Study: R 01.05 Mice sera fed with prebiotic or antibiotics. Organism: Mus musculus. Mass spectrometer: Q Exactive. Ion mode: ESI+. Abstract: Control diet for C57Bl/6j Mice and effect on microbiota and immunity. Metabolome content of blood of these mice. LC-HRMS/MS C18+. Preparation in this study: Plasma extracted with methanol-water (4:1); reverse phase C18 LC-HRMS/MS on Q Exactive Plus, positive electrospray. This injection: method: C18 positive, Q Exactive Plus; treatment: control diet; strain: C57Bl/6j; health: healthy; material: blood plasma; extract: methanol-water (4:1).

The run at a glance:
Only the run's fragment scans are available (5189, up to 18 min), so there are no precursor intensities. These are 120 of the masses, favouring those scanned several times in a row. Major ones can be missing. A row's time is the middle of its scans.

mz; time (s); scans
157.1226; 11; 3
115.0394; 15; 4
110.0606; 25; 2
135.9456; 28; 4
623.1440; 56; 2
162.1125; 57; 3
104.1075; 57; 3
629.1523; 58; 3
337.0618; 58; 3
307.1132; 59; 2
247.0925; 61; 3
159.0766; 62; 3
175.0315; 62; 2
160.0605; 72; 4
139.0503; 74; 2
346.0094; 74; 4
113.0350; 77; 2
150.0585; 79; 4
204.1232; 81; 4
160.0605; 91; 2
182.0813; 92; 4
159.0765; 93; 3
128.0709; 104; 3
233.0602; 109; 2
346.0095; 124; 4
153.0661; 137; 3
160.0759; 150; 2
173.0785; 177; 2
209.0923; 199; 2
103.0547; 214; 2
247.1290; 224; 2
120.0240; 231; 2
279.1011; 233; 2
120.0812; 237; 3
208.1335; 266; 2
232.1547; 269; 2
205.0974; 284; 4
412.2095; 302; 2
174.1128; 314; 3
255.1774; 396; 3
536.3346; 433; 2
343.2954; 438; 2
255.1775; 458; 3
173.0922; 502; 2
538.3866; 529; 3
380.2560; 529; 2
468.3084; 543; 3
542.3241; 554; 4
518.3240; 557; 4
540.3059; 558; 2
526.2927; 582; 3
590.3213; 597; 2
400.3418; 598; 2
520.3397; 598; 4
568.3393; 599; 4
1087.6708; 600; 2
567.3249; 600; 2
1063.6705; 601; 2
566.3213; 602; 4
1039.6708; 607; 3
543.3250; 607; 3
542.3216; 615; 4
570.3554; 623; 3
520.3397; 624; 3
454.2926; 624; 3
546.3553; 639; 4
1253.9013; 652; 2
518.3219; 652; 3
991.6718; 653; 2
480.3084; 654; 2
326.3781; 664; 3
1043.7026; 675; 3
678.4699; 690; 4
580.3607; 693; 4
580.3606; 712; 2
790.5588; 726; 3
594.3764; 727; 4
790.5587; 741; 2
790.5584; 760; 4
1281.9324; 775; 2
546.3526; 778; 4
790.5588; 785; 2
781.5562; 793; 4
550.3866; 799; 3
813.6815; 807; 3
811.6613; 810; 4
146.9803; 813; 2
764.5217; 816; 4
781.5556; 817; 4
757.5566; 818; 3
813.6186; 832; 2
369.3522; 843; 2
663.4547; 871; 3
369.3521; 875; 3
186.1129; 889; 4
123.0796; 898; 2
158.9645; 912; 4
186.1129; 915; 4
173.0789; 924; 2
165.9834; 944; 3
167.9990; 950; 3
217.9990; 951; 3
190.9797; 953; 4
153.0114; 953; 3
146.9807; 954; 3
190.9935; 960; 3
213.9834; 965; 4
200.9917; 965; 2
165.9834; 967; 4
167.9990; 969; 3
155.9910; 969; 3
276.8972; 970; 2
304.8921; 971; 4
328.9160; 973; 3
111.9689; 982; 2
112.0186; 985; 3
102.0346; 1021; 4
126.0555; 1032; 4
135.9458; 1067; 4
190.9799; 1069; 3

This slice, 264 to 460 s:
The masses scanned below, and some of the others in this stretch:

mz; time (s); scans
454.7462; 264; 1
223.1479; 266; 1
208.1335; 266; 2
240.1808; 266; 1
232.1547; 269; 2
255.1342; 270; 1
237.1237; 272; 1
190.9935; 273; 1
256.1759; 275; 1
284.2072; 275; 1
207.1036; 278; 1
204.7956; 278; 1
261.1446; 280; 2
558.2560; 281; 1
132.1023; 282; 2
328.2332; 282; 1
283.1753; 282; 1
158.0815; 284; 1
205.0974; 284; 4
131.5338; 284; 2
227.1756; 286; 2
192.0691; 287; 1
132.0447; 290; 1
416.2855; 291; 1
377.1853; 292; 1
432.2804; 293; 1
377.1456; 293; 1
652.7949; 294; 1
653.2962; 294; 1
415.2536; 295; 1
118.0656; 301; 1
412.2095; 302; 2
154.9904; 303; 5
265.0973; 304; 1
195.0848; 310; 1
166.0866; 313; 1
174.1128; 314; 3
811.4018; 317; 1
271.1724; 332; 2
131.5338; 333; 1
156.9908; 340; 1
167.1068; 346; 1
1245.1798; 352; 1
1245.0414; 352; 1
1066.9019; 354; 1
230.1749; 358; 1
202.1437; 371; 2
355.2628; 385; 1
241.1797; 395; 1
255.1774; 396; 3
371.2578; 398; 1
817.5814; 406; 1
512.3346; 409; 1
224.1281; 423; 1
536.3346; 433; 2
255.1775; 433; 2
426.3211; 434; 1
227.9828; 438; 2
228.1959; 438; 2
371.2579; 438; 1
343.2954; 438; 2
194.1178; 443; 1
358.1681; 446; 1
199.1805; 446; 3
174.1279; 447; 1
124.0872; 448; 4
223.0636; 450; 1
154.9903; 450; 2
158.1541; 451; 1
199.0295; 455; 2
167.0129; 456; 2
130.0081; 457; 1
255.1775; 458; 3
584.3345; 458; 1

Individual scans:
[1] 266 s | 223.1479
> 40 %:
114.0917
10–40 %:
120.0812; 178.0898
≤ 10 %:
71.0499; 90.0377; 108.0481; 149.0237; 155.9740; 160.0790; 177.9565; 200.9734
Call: Candidate ion formulas, none certain: C9H23N2O2S+ 0.29. Neutral losses: C2H7N to 178.0898.

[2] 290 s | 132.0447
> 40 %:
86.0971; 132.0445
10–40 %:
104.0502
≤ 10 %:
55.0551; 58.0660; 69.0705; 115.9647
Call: C8H6NO+; most likely C8H5NO as [M+H]+. No structure assigned.

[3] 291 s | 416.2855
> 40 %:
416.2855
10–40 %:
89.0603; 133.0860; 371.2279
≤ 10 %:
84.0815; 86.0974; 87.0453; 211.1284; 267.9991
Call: C18H42NO9+; most likely C18H38O9 as [M+NH4]+. No structure assigned. (p = 0.79). Likely class: Organooxygen compounds.
Annotated peaks: m/z 416.2855 precursor; m/z 371.2279 C16H35O9+ loss of C2H7N; m/z 133.0860 C6H13O3+; m/z 89.0603 C4H9O2+; m/z 87.0453 C4H7O2+
Chance of each structure for C18H38O9 [M+NH4]+: 3,6,9,12,15,18,21,24-octaoxahexacosan-1-ol, CCOCCOCCOCCOCCOCCOCCOCCOCCO: 0.41; something else: 0.59

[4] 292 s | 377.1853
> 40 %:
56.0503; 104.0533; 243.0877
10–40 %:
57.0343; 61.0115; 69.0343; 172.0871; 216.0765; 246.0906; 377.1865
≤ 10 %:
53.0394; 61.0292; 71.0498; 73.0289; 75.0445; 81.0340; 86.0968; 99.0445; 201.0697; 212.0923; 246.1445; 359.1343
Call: Composition C15H29N4O5S+; not identified further. (p = 0.90).
Annotated peaks: m/z 377.1865 precursor; m/z 212.0923 C10H14NO4+; m/z 201.0697 C8H13N2O2S+; m/z 172.0871 C10H10N3+; m/z 104.0533 C4H10NS+; m/z 99.0445 C5H7O2+; m/z 86.0968 C5H12N+; m/z 81.0340 C5H5O+; m/z 75.0445 C3H7O2+; m/z 73.0289 C3H5O2+; m/z 71.0498 C4H7O+; m/z 69.0343 C4H5O+; m/z 61.0292 C2H5O2+; m/z 61.0115 C2H5S+; m/z 57.0343 C3H5O+; m/z 56.0503 C3H6N+; m/z 53.0394 C4H5+

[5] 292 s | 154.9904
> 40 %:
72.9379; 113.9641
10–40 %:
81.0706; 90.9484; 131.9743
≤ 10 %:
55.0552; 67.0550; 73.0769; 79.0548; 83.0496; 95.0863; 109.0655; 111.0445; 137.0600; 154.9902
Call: Likely inorganic or metal-containing ion. (p = 0.80)

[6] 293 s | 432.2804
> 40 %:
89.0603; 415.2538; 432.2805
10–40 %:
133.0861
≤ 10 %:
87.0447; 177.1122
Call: Likely Nonaethylene glycol, OCCOCCOCCOCCOCCOCCOCCOCCOCCO (C18H38O10, [M+NH4]+). (p = 0.86). Likely class: Organooxygen compounds.
Annotated peaks: m/z 432.2805 precursor; m/z 415.2538 C18H39O10+ loss of NH3; m/z 133.0861 C6H13O3+; m/z 89.0603 C4H9O2+; m/z 87.0447 C4H7O2+
Chance of each structure for C18H38O10 [M+NH4]+: Nonaethylene glycol, OCCOCCOCCOCCOCCOCCOCCOCCOCCO: 0.86; something else: 0.14

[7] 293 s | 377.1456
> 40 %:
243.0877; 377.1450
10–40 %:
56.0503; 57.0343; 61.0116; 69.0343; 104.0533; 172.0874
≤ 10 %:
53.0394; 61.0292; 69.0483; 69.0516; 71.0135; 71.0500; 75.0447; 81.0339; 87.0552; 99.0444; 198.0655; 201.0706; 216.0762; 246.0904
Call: [M+H]+ of C17H20N4O6; best candidate, uncertain: Riboflavin, Cc1cc2nc3c(=O)[nH]c(=O)nc-3n(CC(O)C(O)C(O)CO)c2cc1C. (p = 0.63). Likely class: Pteridines and derivatives.
Annotated peaks: m/z 377.1450 precursor; m/z 172.0874 C10H10N3+; m/z 99.0444 C5H7O2+; m/z 87.0552 C3H7N2O+; m/z 81.0339 C5H5O+; m/z 75.0447 C3H7O2+; m/z 71.0500 C4H7O+; m/z 71.0135 C3H3O2+; m/z 69.0343 C4H5O+; m/z 61.0292 C2H5O2+; m/z 57.0343 C3H5O+; m/z 56.0503 C3H6N+; m/z 53.0394 C4H5+
Chance of each structure for C17H20N4O6 [M+H]+: Riboflavin, Cc1cc2nc3c(=O)[nH]c(=O)nc-3n(CC(O)C(O)C(O)CO)c2cc1C: 0.63; Cc1cc2nc3[nH]c(=O)n(CC(O)C(O)C(O)CO)c(=O)c3nc2cc1C: 0.12; Cc1cc2nc(-c3nnco3)c(=O)n(CC(O)C(O)C(O)CO)c2cc1C: 0.09; Cc1cccc2c1nc1c(=O)n(C)c(=O)nc-1n2CC(O)C(O)C(O)CO: 0.05; something else: 0.11

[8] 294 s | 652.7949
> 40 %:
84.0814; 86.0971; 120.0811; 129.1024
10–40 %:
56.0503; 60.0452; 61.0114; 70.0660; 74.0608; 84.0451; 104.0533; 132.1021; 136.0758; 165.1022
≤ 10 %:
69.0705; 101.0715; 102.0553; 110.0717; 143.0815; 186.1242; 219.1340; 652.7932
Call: Fragments with one fitting formula: 143.0815 C6H11N2O2+, 120.0811 C8H10N+, 110.0717 C5H8N3+, 101.0715 C4H9N2O+, 86.0971 C5H12N+, 84.0814 C5H10N+, 84.0451 C4H6NO+, 74.0608 C3H8NO+, 70.0660 C4H8N+, 60.0452 C2H6NO+, 56.0503 C3H6N+.

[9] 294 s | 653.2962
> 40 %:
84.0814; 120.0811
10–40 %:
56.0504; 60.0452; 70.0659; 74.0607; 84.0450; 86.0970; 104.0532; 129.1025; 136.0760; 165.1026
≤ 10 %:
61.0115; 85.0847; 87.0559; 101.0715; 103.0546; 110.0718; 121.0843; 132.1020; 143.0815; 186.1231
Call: Fragments with one fitting formula: 143.0815 C6H11N2O2+, 120.0811 C8H10N+, 103.0546 C8H7+, 86.0970 C5H12N+, 84.0814 C5H10N+, 84.0450 C4H6NO+, 74.0607 C3H8NO+, 70.0659 C4H8N+, 60.0452 C2H6NO+, 56.0504 C3H6N+.

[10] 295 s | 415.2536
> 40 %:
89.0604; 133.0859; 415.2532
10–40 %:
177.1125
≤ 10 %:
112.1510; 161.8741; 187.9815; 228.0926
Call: Elutes with scan 6, and the two masses fit one molecule, C18H38O10, as [M+NH4]+ there and [M+H]+ here. Best structure, with high confidence: Nonaethylene glycol, OCCOCCOCCOCCOCCOCCOCCOCCOCCO (C18H38O10, [M+H]+). (p = 0.91). Likely class: Organooxygen compounds.
Annotated peaks: m/z 415.2532 precursor; m/z 177.1125 C8H17O4+; m/z 133.0859 C6H13O3+; m/z 89.0604 C4H9O2+
Chance of each structure for C18H38O10 [M+H]+: Nonaethylene glycol, OCCOCCOCCOCCOCCOCCOCCOCCOCCO: 0.91; something else: 0.09

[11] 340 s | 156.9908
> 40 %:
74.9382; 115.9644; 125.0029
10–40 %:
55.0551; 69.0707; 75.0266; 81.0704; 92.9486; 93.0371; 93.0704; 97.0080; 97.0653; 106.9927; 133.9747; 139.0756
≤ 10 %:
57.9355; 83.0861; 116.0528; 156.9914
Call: No annotation.

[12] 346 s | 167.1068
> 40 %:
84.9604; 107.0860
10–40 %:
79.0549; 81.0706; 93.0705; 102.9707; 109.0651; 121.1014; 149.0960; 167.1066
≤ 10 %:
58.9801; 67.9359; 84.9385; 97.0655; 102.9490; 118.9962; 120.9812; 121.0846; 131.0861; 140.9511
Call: Composition C10H15O2+; not identified further. (p = 1.00).
Annotated peaks: m/z 167.1066 precursor; m/z 149.0960 C10H13O+ loss of H2O; m/z 131.0861 C10H11+ loss of 2 H2O; m/z 121.1014 C9H13+ loss of CH2O2; m/z 109.0651 C7H9O+ loss of C3H6O; m/z 107.0860 C8H11+ loss of C2H4O2; m/z 97.0655 C6H9O+ loss of C4H6O; m/z 93.0705 C7H9+ loss of C3H6O2; m/z 81.0706 C6H9+ loss of C4H6O2; m/z 79.0549 C6H7+ loss of C4H8O2

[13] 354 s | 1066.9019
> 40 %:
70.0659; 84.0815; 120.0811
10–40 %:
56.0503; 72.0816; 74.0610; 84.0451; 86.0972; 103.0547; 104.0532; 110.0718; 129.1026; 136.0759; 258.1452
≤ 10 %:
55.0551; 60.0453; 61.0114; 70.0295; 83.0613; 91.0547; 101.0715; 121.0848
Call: Fragments with one fitting formula: 120.0811 C8H10N+, 110.0718 C5H8N3+, 103.0547 C8H7+, 101.0715 C4H9N2O+, 91.0547 C7H7+, 86.0972 C5H12N+, 84.0815 C5H10N+, 84.0451 C4H6NO+, 83.0613 C4H7N2+, 74.0610 C3H8NO+, 72.0816 C4H10N+, 70.0659 C4H8N+, 70.0295 C3H4NO+, 60.0453 C2H6NO+, 56.0503 C3H6N+, 55.0551 C4H7+.

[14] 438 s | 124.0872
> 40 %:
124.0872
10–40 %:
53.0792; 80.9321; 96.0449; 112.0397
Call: Tentative composition C6H10N3+.

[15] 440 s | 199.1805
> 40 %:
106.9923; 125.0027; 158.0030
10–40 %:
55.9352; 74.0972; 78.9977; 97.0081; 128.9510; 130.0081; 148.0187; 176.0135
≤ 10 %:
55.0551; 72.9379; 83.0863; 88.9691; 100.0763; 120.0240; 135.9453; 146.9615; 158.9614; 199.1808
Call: Tentative composition C11H23N2O+. Much of the strong signal is not assigned to this ion.

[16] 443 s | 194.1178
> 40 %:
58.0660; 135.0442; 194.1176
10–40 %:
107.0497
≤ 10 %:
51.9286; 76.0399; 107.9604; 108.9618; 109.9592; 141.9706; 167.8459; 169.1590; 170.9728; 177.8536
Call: [M]+ of C11H16NO2; best candidate, uncertain: (4-carboxyphenyl)methyl-trimethylazanium, C[N+](C)(C)Cc1ccc(C(=O)O)cc1. (p = 0.55).
Annotated peaks: m/z 194.1176 precursor; m/z 135.0442 C8H7O2+ loss of C3H9N; m/z 107.0497 C7H7O+ loss of C4H9NO; m/z 76.0399 C2H6NO2+; m/z 58.0660 C3H8N+
Chance of each structure for C11H16NO2 [M]+: (4-carboxyphenyl)methyl-trimethylazanium, C[N+](C)(C)Cc1ccc(C(=O)O)cc1: 0.55; (3-carboxyphenyl)methyl-trimethylazanium, C[N+](C)(C)Cc1cccc(C(=O)O)c1: 0.06; something else: 0.39

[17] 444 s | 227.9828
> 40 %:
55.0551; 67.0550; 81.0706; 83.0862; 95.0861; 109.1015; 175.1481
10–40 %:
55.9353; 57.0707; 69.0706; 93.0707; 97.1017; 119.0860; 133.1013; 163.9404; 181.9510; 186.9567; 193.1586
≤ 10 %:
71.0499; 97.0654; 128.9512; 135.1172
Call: Likely inorganic or metal-containing ion. This scan alone may not settle the call. (p = 0.78)

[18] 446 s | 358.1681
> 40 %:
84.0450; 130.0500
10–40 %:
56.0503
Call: Candidate ion formulas, none certain: C17H28NO5S+ 0.82. Assuming C17H28NO5S+: fragments: 130.0500 C5H8NO3+, 84.0450 C4H6NO+, 56.0503 C3H6N+.

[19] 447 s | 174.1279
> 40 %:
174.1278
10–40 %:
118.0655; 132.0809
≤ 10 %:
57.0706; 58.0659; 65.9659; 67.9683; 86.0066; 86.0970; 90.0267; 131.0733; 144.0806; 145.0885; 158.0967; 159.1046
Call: Likely 2,2,4-Trimethyl-1,2-dihydroquinoline, CC1=CC(C)(C)Nc2ccccc21 (C12H15N, [M+H]+). (p = 0.80).
Annotated peaks: m/z 174.1278 precursor; m/z 159.1046 C11H13N+•; m/z 158.0967 C11H12N+ loss of CH4; m/z 145.0885 C10H11N+•; m/z 144.0806 C10H10N+ loss of C2H6; m/z 132.0809 C9H10N+ loss of C3H6; m/z 131.0733 C9H9N+•; m/z 118.0655 C8H8N+ loss of C4H8; m/z 86.0970 C5H12N+ loss of C7H4; m/z 58.0659 C3H8N+; m/z 57.0706 C4H9+
Chance of each structure for C12H15N [M+H]+: 2,2,4-Trimethyl-1,2-dihydroquinoline, CC1=CC(C)(C)Nc2ccccc21: 0.80; something else: 0.20

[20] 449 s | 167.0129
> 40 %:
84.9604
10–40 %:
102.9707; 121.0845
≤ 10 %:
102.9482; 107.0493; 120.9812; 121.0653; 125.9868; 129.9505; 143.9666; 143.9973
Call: Likely inorganic or metal-containing ion. (p = 0.80)

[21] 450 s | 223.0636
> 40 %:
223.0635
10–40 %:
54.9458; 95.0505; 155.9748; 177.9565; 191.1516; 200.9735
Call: Likely metal adduct ion. (p = 0.56)

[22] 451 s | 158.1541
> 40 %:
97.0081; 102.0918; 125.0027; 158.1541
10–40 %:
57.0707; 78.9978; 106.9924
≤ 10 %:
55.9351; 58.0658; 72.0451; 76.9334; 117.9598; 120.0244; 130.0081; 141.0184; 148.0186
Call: C9H20NO+; most likely C9H19NO as [M+H]+. No structure assigned.

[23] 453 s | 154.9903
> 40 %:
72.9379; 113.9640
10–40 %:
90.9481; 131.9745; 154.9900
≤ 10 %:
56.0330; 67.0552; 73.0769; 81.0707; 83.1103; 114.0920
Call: Likely inorganic or metal-containing ion. (p = 0.80)

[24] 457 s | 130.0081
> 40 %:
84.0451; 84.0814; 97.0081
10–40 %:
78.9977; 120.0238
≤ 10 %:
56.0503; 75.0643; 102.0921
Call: Likely aluminium adduct ion: AlC3H5NO3+. (p = 0.52)

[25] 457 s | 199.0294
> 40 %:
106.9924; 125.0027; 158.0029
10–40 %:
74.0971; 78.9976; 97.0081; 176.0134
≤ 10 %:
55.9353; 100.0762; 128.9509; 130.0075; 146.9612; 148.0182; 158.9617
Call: Not annotated.

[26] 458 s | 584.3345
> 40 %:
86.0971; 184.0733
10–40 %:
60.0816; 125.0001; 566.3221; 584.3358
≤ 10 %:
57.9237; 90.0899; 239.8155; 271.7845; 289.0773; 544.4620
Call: Probably PC 22:5, C30H50NO8P, as [M+H]+. (p = 0.74).
Annotated peaks: m/z 584.3358 precursor; m/z 184.0733 C5H15NO4P+; m/z 125.0001 C2H6O4P+; m/z 86.0971 C5H12N+; m/z 60.0816 C3H10N+

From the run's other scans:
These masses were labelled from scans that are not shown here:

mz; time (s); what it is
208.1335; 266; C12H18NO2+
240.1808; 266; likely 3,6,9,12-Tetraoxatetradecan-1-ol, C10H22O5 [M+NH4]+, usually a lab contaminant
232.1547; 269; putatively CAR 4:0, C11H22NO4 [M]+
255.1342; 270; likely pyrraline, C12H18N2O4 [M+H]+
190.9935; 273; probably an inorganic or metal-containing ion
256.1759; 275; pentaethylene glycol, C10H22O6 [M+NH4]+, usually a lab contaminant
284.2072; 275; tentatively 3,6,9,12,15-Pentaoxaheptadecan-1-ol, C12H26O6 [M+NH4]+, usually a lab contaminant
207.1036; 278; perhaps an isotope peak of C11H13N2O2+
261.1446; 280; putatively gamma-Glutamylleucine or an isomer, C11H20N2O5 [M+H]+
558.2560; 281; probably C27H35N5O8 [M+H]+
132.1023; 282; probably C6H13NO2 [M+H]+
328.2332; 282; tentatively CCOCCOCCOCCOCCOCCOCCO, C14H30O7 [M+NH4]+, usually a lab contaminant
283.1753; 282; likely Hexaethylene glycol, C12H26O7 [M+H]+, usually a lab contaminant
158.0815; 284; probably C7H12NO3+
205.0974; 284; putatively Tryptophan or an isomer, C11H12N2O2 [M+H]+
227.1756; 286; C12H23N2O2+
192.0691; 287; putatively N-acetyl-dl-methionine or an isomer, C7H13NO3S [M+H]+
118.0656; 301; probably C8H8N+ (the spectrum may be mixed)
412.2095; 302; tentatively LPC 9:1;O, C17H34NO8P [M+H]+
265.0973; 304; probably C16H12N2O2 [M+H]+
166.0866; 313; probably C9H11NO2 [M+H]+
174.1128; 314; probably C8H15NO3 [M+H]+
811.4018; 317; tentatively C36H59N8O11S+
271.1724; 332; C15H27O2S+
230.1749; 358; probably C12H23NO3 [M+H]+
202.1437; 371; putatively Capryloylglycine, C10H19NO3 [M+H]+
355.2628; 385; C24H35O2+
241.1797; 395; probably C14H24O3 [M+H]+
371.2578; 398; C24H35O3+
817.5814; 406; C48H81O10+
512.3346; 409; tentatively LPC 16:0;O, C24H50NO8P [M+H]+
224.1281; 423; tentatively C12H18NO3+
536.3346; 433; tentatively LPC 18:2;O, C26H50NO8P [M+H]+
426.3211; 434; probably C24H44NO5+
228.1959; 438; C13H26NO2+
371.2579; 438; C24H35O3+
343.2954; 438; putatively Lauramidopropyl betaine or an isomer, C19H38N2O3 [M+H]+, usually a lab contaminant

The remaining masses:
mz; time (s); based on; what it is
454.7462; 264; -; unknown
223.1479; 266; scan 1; unknown
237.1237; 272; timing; probably [M+H-H2O]+ of the molecule that gives 255.1342 (likely pyrraline)
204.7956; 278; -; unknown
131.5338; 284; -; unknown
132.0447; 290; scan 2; probably C8H5NO [M+H]+
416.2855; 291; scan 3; probably C18H38O9 [M+NH4]+
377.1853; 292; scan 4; C15H29N4O5S+
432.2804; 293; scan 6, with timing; probably [M+NH4]+ of the molecule that gives 415.2536 (Nonaethylene glycol), usually a lab contaminant
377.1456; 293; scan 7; tentatively Riboflavin, C17H20N4O6 [M+H]+
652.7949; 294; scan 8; unknown
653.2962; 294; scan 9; unknown
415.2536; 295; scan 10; Nonaethylene glycol, C18H38O10 [M+H]+, usually a lab contaminant
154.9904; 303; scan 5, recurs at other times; probably an inorganic or metal-containing ion (perhaps background, or a peak's tail)
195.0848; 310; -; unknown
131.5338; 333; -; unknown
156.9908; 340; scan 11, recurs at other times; unknown (perhaps background, or a peak's tail)
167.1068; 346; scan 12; C10H15O2+
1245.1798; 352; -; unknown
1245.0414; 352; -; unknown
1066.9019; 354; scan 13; unknown
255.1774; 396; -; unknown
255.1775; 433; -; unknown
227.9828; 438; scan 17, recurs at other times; probably an inorganic or metal-containing ion (perhaps background, or a peak's tail)
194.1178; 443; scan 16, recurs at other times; tentatively (4-carboxyphenyl)methyl-trimethylazanium, C11H16NO2 [M]+, usually a lab contaminant (perhaps background, or a peak's tail)
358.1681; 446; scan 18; unknown
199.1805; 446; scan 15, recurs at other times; tentatively C11H23N2O+ (the spectrum may be mixed) (perhaps background, or a peak's tail)
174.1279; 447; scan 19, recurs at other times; likely 2,2,4-Trimethyl-1,2-dihydroquinoline, C12H15N [M+H]+, usually a lab contaminant (perhaps background, or a peak's tail)
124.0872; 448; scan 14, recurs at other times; tentatively C6H10N3+ (perhaps background, or a peak's tail)
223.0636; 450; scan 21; probably a metal adduct ion
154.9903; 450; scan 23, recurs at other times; probably an inorganic or metal-containing ion (perhaps background, or a peak's tail)
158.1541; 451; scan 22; probably C9H19NO [M+H]+
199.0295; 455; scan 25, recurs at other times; unknown (perhaps background, or a peak's tail)
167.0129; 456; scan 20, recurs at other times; probably an inorganic or metal-containing ion (perhaps background, or a peak's tail)
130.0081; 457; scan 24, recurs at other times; probably an aluminium adduct ion (perhaps background, or a peak's tail)
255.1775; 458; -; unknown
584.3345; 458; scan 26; likely PC 22:5, C30H50NO8P [M+H]+

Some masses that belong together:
- At 270 s, 2 masses probably come from one molecule, likely pyrraline (C12H18N2O4): 255.1342 [M+H]+ and 237.1237 [M+H-H2O]+.
- At 295 s, 2 masses probably come from one molecule, Nonaethylene glycol (C18H38O10), usually a lab contaminant: 415.2536 [M+H]+ and 432.2804 [M+NH4]+.